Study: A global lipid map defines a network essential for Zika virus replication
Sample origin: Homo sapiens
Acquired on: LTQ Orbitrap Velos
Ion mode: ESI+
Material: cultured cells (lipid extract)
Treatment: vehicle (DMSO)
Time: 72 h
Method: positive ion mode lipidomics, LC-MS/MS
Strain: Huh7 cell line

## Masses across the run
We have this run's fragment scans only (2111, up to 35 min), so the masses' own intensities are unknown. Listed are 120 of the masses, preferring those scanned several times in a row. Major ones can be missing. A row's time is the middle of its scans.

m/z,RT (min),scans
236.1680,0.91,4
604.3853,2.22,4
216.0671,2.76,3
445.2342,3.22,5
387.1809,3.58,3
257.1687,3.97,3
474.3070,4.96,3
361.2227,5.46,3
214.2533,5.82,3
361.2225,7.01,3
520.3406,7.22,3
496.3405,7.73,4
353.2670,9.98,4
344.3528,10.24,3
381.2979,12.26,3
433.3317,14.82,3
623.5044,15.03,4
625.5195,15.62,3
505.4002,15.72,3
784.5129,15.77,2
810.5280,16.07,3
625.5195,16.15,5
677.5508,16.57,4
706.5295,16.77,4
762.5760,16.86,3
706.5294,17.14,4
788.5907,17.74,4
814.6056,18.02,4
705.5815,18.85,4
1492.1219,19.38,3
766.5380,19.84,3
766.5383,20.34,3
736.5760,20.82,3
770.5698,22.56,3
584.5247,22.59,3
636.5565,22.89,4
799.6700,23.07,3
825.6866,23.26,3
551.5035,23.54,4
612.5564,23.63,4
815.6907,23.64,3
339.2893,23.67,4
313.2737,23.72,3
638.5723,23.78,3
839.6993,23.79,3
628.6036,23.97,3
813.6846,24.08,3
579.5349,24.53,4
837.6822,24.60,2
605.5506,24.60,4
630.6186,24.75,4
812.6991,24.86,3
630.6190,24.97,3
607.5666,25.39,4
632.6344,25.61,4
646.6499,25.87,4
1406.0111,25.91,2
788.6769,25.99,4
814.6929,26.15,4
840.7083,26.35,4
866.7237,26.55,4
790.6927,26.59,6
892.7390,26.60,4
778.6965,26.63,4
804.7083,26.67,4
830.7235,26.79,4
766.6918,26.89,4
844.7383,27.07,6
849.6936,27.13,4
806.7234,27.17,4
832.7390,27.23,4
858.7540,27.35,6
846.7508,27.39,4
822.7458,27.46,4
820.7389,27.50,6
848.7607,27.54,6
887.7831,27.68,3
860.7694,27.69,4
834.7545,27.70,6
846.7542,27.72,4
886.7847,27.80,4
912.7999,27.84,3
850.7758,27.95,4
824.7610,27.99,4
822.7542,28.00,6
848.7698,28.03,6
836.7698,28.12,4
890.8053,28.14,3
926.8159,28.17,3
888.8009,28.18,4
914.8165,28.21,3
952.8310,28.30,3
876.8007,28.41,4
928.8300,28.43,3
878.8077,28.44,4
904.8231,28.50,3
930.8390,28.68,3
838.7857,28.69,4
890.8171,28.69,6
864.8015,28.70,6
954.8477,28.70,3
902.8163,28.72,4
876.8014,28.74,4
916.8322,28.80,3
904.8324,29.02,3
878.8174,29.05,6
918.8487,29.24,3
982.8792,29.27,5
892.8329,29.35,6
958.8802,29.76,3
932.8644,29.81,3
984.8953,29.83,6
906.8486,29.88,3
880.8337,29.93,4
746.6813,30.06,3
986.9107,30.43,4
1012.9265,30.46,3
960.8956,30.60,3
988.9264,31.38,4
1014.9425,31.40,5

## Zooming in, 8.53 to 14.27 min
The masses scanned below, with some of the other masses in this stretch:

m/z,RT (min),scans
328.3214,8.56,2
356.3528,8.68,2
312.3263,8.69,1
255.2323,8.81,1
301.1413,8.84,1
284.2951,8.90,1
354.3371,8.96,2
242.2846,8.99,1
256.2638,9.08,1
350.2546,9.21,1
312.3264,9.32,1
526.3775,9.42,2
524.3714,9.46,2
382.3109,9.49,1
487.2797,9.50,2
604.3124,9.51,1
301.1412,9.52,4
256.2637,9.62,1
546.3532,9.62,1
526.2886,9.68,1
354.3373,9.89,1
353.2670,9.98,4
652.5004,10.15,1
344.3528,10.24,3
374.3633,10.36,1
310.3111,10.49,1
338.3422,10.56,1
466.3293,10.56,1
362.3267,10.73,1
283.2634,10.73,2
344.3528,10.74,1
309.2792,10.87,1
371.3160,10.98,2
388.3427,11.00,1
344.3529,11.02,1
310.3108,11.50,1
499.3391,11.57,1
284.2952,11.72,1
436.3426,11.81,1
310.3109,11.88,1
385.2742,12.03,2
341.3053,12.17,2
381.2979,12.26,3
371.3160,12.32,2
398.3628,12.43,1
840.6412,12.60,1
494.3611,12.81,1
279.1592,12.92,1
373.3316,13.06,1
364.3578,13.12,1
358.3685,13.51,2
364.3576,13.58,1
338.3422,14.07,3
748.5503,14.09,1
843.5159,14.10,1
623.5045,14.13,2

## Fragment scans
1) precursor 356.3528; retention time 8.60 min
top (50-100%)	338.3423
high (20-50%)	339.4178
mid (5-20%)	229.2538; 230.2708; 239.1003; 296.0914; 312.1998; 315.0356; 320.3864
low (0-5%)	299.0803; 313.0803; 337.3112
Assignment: Composition C22H46NO2+; not identified further. Confidence 0.97.
Assigned peaks: m/z 229.2538 C15H33O+ (C7H13NO lost) | m/z 338.3423 C22H44NO+ (H2O lost)

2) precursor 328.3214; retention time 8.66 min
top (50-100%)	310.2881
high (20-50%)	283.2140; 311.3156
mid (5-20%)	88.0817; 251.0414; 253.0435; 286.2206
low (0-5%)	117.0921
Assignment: Composition C20H42NO2+; not identified further. Confidence 0.95.
Assigned peaks: m/z 117.0921 C6H13O2+

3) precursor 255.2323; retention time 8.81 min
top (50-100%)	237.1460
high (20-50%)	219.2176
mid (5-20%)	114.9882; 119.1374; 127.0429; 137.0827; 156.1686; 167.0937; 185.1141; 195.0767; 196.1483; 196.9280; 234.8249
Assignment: Tentative composition C16H31O2+. A better scan would help confirm this. Some main peaks are unassigned, so the spectrum may be mixed.

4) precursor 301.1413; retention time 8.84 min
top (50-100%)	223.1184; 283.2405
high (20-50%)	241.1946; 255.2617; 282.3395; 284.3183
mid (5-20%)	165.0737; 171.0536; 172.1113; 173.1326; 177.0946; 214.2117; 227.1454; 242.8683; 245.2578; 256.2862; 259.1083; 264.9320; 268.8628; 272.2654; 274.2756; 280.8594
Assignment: Tentative composition C16H22NaO4+. A better scan would help confirm this. Some main peaks are unassigned, so the spectrum may be mixed.

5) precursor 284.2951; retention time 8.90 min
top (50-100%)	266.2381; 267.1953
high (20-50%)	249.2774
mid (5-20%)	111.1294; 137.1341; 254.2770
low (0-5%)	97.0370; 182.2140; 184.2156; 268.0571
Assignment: Tentative composition C18H38NO+. Some main peaks are unassigned, so the spectrum may be mixed.

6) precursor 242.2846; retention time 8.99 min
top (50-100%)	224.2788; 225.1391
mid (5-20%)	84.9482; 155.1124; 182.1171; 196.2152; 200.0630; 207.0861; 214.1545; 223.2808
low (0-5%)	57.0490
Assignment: Tentative composition C16H36N+. Some main peaks are unassigned, so the spectrum may be mixed.

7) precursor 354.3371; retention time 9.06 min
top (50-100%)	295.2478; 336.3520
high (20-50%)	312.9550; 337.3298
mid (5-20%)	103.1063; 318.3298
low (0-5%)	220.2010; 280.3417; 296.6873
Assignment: Tentative composition C22H44NO2+. A better scan would help confirm this.

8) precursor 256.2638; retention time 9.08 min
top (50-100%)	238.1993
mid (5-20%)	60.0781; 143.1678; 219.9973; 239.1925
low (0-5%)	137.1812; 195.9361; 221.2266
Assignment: Composition C16H34NO+; not identified further. A better scan would help confirm this. Some main peaks are unassigned, so the spectrum may be mixed.

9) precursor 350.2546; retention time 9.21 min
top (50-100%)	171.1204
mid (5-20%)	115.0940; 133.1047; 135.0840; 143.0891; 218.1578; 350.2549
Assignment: Formula candidates: C18H40NOS2+ 0.19. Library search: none.

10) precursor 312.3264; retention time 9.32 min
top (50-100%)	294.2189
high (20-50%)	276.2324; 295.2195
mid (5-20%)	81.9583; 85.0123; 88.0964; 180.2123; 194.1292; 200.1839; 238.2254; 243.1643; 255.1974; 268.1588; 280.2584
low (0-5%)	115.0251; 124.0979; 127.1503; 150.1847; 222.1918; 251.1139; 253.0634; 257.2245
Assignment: Tentative composition C20H42NO+. A better scan would help confirm this.

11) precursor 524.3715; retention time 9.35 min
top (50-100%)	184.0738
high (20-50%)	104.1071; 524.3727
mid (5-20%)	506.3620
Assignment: LPC 18:0, C26H54NO7P, [M+H]+; lysophosphatidylcholine by its class-specific fragments.
Assigned peaks: m/z 104.1071 C5H14NO+ | m/z 184.0738 C5H15NO4P+ | m/z 506.3620 C26H53NO6P+ (H2O lost) | m/z 524.3727 C26H55NO7P+ (precursor)

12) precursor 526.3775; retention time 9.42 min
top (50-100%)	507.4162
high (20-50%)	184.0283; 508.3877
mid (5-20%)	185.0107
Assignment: Composition C26H55NO7P+; not identified further. What was isolated is the M+2 isotope of that ion.

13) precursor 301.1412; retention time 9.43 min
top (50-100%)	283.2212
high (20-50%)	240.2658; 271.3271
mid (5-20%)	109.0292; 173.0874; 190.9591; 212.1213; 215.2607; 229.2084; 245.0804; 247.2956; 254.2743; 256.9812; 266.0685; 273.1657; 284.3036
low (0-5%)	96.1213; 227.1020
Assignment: Tentative composition C16H22NaO4+. Some main peaks are unassigned, so the spectrum may be mixed.

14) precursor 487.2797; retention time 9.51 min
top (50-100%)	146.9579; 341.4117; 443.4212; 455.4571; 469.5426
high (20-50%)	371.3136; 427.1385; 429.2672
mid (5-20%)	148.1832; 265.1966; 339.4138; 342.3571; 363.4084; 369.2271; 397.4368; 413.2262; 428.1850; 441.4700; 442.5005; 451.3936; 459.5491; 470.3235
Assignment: Tentative composition C23H45NaO7P+. A better scan would help confirm this. Some main peaks are unassigned, so the spectrum may be mixed.

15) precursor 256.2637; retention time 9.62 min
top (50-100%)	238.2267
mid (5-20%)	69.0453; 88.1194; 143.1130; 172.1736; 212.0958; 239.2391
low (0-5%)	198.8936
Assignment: Tentative composition C16H34NO+. A better scan would help confirm this.

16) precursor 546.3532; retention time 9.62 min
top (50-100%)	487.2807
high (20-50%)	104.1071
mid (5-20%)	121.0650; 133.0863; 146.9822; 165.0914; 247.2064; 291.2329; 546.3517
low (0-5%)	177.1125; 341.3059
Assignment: Tentative: LPC 18:0 (C26H54NO7P, [M+Na]+).
Assigned peaks: m/z 104.1071 C5H14NO+ | m/z 146.9822 C2H5NaO4P+ | m/z 341.3059 C21H41O3+ | m/z 487.2807 C23H45NaO7P+ (C3H9N lost) | m/z 546.3517 C26H54NNaO7P+ (precursor)

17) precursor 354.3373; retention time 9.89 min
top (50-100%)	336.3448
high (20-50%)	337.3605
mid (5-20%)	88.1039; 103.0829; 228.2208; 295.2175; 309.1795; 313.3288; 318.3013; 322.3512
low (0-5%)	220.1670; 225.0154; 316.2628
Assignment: Tentative composition C22H44NO2+. Some main peaks are unassigned, so the spectrum may be mixed.

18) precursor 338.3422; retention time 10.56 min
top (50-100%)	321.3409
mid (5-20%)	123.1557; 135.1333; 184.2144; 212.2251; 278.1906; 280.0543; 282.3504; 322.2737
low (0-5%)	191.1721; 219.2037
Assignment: Tentative composition C22H44NO+. Confidence 0.54.

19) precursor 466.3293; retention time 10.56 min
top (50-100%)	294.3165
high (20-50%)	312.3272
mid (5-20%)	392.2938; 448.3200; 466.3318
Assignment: C23H49NO6P+; most likely C23H48NO6P as [M+H]+. No structure assigned. Confidence 0.98.
Assigned peaks: m/z 294.3165 C20H40N+ (C3H9O6P lost) | m/z 312.3272 C20H42NO+ (C3H7O5P lost) | m/z 392.2938 C20H43NO4P+ (C3H6O2 lost) | m/z 448.3200 C23H47NO5P+ (H2O lost) | m/z 466.3318 C23H49NO6P+ (precursor)

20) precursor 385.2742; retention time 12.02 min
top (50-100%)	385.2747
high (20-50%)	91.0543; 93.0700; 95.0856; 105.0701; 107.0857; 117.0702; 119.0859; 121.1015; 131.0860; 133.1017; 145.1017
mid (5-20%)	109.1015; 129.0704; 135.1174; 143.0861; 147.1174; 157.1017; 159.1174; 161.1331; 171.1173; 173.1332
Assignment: Composition C25H37O3+; not identified further. Confidence 1.00.
Assigned peaks: m/z 91.0543 C7H7+ | m/z 93.0700 C7H9+ | m/z 95.0856 C7H11+ | m/z 105.0701 C8H9+ | m/z 107.0857 C8H11+ | m/z 109.1015 C8H13+ | m/z 117.0702 C9H9+ | m/z 119.0859 C9H11+ | m/z 121.1015 C9H13+ | m/z 129.0704 C10H9+ | m/z 131.0860 C10H11+ | m/z 133.1017 C10H13+ | m/z 135.1174 C10H15+ | m/z 143.0861 C11H11+ | m/z 145.1017 C11H13+ | m/z 147.1174 C11H15+ | m/z 157.1017 C12H13+ | m/z 159.1174 C12H15+ | m/z 161.1331 C12H17+ | m/z 171.1173 C13H15+ | m/z 173.1332 C13H17+ | m/z 385.2747 C25H37O3+ (precursor)

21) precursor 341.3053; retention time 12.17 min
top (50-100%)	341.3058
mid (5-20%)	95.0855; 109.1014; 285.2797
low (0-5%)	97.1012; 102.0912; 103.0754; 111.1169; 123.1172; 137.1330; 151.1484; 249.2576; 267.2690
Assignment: Composition C21H41O3+; not identified further. Confidence 1.00. Likely class: Glycerolipids.
Assigned peaks: m/z 95.0855 C7H11+ | m/z 97.1012 C7H13+ | m/z 103.0754 C5H11O2+ | m/z 109.1014 C8H13+ | m/z 111.1169 C8H15+ | m/z 123.1172 C9H15+ | m/z 137.1330 C10H17+ | m/z 151.1484 C11H19+ (C10H22O3 lost) | m/z 249.2576 C18H33+ (C3H8O3 lost) | m/z 267.2690 C18H35O+ (C3H6O2 lost) | m/z 285.2797 C18H37O2+ (C3H4O lost) | m/z 341.3058 C21H41O3+ (precursor)

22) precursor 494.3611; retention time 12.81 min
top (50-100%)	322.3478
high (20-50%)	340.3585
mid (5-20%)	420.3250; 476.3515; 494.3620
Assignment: [M+H]+ of LPE O-20:1, C25H52NO6P. Confidence 0.91.
Assigned peaks: m/z 322.3478 C22H44N+ (C3H9O6P lost) | m/z 340.3585 C22H46NO+ (C3H7O5P lost) | m/z 420.3250 C22H47NO4P+ (C3H6O2 lost) | m/z 476.3515 C25H51NO5P+ (H2O lost) | m/z 494.3620 C25H53NO6P+ (precursor)

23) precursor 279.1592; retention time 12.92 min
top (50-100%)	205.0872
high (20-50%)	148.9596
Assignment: Composition C16H23O4+; not identified further. Confidence 0.97.
Assigned peaks: m/z 205.0872 C12H13O3+ (C4H10O lost)

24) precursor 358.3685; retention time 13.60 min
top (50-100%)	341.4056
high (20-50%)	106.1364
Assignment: Composition C22H48NO2+; not identified further. A better scan would help confirm this.

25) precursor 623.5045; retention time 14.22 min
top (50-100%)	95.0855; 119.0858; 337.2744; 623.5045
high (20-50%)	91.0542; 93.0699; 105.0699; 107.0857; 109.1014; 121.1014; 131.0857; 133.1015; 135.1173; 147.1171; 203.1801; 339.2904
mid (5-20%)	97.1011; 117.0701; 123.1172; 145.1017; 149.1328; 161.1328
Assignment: C41H67O4+; most likely C41H68O5 as [M+H-H2O]+. No structure assigned. Confidence 0.93.
Assigned peaks: m/z 91.0542 C7H7+ | m/z 93.0699 C7H9+ | m/z 95.0855 C7H11+ | m/z 97.1011 C7H13+ | m/z 105.0699 C8H9+ | m/z 107.0857 C8H11+ | m/z 109.1014 C8H13+ | m/z 117.0701 C9H9+ | m/z 119.0858 C9H11+ | m/z 121.1014 C9H13+ | m/z 123.1172 C9H15+ | m/z 131.0857 C10H11+ | m/z 133.1015 C10H13+ | m/z 135.1173 C10H15+ | m/z 145.1017 C11H13+ | m/z 147.1171 C11H15+ | m/z 149.1328 C11H17+ | m/z 161.1328 C12H17+ | m/z 203.1801 C15H23+ | m/z 337.2744 C21H37O3+ | m/z 339.2904 C21H39O3+ | m/z 623.5045 C41H67O4+ (precursor)

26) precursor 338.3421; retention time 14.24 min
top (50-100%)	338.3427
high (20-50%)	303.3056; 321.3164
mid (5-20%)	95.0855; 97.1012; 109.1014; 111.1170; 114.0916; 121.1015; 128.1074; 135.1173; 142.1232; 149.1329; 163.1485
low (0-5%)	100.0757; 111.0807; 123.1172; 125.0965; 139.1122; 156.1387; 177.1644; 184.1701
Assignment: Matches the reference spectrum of FA 22:1 amide: C22H43NO, ion [M+H]+.
Assigned peaks: m/z 97.1012 C7H13+ | m/z 109.1014 C8H13+ | m/z 111.1170 C8H15+ | m/z 114.0916 C6H12NO+ | m/z 121.1015 C9H13+ | m/z 123.1172 C9H15+ | m/z 128.1074 C7H14NO+ | m/z 135.1173 C10H15+ | m/z 139.1122 C9H15O+ (C13H29N lost) | m/z 142.1232 C8H16NO+ (C14H28 lost) | m/z 149.1329 C11H17+ | m/z 156.1387 C9H18NO+ (C13H26 lost) | m/z 163.1485 C12H19+ | m/z 177.1644 C13H21+ | m/z 184.1701 C11H22NO+ (C11H22 lost) | m/z 303.3056 C22H39+ (H2O + NH3 lost) | m/z 321.3164 C22H41O+ (NH3 lost) | m/z 338.3427 C22H44NO+ (precursor)

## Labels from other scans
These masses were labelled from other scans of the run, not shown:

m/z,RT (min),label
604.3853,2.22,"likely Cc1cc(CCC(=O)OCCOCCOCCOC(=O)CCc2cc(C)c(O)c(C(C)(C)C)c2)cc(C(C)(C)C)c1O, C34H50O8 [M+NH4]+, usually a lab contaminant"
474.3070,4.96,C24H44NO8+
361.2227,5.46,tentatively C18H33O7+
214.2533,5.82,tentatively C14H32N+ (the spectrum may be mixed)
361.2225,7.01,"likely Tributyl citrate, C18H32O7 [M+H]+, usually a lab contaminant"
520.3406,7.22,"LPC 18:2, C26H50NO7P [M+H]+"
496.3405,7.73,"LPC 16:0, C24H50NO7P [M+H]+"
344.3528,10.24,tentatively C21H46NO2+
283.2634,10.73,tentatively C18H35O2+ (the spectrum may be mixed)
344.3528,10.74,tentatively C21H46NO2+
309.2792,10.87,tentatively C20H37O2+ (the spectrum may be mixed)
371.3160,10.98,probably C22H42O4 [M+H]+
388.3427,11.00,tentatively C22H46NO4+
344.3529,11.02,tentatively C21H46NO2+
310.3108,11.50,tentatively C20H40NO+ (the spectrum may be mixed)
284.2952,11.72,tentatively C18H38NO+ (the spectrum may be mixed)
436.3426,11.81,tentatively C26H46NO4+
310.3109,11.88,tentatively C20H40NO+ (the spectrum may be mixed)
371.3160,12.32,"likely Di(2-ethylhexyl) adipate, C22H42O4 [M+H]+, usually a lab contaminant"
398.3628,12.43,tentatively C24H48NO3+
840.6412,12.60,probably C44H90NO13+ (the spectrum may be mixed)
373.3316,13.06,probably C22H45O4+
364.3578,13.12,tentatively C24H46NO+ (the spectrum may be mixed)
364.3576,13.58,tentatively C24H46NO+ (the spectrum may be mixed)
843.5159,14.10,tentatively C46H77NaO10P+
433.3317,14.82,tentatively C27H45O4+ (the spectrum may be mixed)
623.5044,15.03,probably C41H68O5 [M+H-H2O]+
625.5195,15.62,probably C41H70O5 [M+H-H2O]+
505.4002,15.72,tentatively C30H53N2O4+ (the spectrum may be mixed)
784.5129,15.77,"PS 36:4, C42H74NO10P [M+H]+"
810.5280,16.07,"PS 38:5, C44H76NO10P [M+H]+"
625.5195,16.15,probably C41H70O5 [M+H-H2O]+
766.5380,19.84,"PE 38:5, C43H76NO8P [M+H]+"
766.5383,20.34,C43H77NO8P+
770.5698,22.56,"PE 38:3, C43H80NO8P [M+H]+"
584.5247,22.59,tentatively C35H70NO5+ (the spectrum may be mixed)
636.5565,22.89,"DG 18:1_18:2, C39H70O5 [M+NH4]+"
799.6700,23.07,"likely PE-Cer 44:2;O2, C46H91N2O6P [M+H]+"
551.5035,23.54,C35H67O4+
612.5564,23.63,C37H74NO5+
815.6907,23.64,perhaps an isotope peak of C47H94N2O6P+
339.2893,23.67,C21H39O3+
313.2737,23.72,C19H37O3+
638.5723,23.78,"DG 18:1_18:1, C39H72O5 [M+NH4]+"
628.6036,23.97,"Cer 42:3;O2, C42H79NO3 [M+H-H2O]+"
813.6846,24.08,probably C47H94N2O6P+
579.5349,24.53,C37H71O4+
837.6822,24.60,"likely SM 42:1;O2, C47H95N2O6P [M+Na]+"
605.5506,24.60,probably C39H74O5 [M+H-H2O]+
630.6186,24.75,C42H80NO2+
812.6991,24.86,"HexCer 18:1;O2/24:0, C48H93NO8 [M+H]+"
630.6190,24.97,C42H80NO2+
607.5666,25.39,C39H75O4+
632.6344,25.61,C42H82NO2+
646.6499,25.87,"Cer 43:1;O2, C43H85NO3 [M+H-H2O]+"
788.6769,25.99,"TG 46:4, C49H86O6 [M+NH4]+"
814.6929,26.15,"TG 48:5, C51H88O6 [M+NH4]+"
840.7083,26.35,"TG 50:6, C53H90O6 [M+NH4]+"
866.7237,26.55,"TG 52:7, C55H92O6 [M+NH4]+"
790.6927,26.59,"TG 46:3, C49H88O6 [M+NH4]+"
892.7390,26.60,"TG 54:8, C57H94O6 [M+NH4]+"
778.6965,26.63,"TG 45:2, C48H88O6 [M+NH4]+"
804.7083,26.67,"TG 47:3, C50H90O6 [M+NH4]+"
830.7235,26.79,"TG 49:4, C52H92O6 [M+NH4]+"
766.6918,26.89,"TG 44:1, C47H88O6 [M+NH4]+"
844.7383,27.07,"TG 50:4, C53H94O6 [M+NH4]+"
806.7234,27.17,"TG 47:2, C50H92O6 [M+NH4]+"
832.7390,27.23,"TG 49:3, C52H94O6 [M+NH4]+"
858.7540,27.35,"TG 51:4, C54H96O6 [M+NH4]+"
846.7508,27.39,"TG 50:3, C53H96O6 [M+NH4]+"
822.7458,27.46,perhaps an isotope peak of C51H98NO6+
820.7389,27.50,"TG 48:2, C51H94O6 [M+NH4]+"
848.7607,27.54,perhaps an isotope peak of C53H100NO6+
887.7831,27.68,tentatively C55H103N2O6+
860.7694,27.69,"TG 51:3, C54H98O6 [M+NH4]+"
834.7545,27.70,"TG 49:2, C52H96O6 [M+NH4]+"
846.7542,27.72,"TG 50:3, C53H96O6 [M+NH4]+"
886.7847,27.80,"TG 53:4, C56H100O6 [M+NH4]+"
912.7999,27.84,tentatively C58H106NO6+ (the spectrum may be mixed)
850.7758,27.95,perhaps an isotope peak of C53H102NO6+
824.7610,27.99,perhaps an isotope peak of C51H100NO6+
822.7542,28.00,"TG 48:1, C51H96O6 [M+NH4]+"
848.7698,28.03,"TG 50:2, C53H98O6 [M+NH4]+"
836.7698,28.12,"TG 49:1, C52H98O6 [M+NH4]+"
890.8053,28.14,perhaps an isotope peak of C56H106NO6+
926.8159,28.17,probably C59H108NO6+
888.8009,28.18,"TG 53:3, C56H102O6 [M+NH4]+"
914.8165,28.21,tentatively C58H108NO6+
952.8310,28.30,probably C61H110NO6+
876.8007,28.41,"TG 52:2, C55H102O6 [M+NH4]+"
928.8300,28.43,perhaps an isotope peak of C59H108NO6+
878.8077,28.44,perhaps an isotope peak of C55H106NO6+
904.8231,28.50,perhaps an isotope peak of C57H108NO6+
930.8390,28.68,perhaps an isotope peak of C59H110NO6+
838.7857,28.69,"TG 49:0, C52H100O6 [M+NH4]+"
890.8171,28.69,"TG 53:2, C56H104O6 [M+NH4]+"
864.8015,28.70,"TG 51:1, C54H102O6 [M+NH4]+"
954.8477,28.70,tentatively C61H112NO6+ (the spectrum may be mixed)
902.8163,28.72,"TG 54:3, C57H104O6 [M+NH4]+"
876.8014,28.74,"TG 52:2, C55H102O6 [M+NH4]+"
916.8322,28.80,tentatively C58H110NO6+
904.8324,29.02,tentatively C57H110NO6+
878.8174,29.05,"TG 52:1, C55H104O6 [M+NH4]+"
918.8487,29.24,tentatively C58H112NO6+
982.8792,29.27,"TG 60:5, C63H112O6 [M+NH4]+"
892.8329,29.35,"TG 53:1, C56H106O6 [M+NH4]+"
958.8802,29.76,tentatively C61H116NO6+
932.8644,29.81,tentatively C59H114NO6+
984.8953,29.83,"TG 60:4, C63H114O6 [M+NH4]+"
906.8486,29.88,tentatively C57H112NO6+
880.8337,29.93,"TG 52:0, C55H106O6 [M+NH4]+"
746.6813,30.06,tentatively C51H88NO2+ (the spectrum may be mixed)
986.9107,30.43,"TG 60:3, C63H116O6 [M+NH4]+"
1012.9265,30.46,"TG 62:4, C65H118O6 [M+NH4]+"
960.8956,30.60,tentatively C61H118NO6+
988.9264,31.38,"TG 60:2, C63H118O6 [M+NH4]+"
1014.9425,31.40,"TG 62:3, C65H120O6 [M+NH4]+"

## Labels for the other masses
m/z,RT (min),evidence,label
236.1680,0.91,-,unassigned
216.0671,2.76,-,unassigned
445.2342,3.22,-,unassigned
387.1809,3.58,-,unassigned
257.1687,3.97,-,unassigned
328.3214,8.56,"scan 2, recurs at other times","C20H42NO2+ (perhaps background, or a peak's tail)"
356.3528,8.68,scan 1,C22H46NO2+
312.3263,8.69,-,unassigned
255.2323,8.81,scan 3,tentatively C16H31O2+ (the spectrum may be mixed)
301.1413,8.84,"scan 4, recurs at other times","tentatively C16H22NaO4+ (the spectrum may be mixed) (perhaps background, or a peak's tail)"
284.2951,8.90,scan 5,tentatively C18H38NO+ (the spectrum may be mixed)
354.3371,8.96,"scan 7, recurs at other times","tentatively C22H44NO2+ (perhaps background, or a peak's tail)"
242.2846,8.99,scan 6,tentatively C16H36N+ (the spectrum may be mixed)
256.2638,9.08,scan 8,probably C16H34NO+ (the spectrum may be mixed)
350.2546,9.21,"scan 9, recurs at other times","unassigned (perhaps background, or a peak's tail)"
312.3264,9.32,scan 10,tentatively C20H42NO+
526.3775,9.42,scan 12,perhaps an isotope peak of C26H55NO7P+
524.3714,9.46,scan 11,"LPC 18:0, C26H54NO7P [M+H]+"
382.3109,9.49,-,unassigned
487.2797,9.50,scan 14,tentatively C23H45NaO7P+ (the spectrum may be mixed)
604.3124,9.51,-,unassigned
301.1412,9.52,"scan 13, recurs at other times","tentatively C16H22NaO4+ (the spectrum may be mixed) (perhaps background, or a peak's tail)"
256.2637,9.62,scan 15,tentatively C16H34NO+
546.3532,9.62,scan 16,"tentatively LPC 18:0 or an isomer, C26H54NO7P [M+Na]+"
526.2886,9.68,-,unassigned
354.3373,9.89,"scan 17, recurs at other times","tentatively C22H44NO2+ (the spectrum may be mixed) (perhaps background, or a peak's tail)"
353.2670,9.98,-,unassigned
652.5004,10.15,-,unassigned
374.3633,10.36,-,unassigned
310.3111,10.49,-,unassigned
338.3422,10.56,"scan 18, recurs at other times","tentatively C22H44NO+ (perhaps background, or a peak's tail)"
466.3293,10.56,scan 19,probably C23H48NO6P [M+H]+
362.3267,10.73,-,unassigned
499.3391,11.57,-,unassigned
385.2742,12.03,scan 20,C25H37O3+
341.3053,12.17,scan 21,C21H41O3+
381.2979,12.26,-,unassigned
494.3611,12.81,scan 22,"LPE O-20:1, C25H52NO6P [M+H]+"
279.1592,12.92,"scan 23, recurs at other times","C16H23O4+ (perhaps background, or a peak's tail)"
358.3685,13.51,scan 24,probably C22H48NO2+
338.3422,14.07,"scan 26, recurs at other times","putatively FA 22:1 amide, C22H43NO [M+H]+, usually a lab contaminant (perhaps background, or a peak's tail)"
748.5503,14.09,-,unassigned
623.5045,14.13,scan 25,probably C41H68O5 [M+H-H2O]+
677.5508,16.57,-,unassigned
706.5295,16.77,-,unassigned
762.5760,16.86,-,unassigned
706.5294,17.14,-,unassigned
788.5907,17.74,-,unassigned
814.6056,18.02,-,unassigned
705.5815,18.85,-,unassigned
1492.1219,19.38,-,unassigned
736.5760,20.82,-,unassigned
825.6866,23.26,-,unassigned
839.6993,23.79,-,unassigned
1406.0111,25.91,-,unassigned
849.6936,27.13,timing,probably [M+Na]+ of the molecule that gives 844.7383 (TG 50:4)

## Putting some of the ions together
- At 27.07 min, 2 masses probably come from one molecule, TG 50:4 (C53H94O6): 844.7383 [M+NH4]+ and 849.6936 [M+Na]+.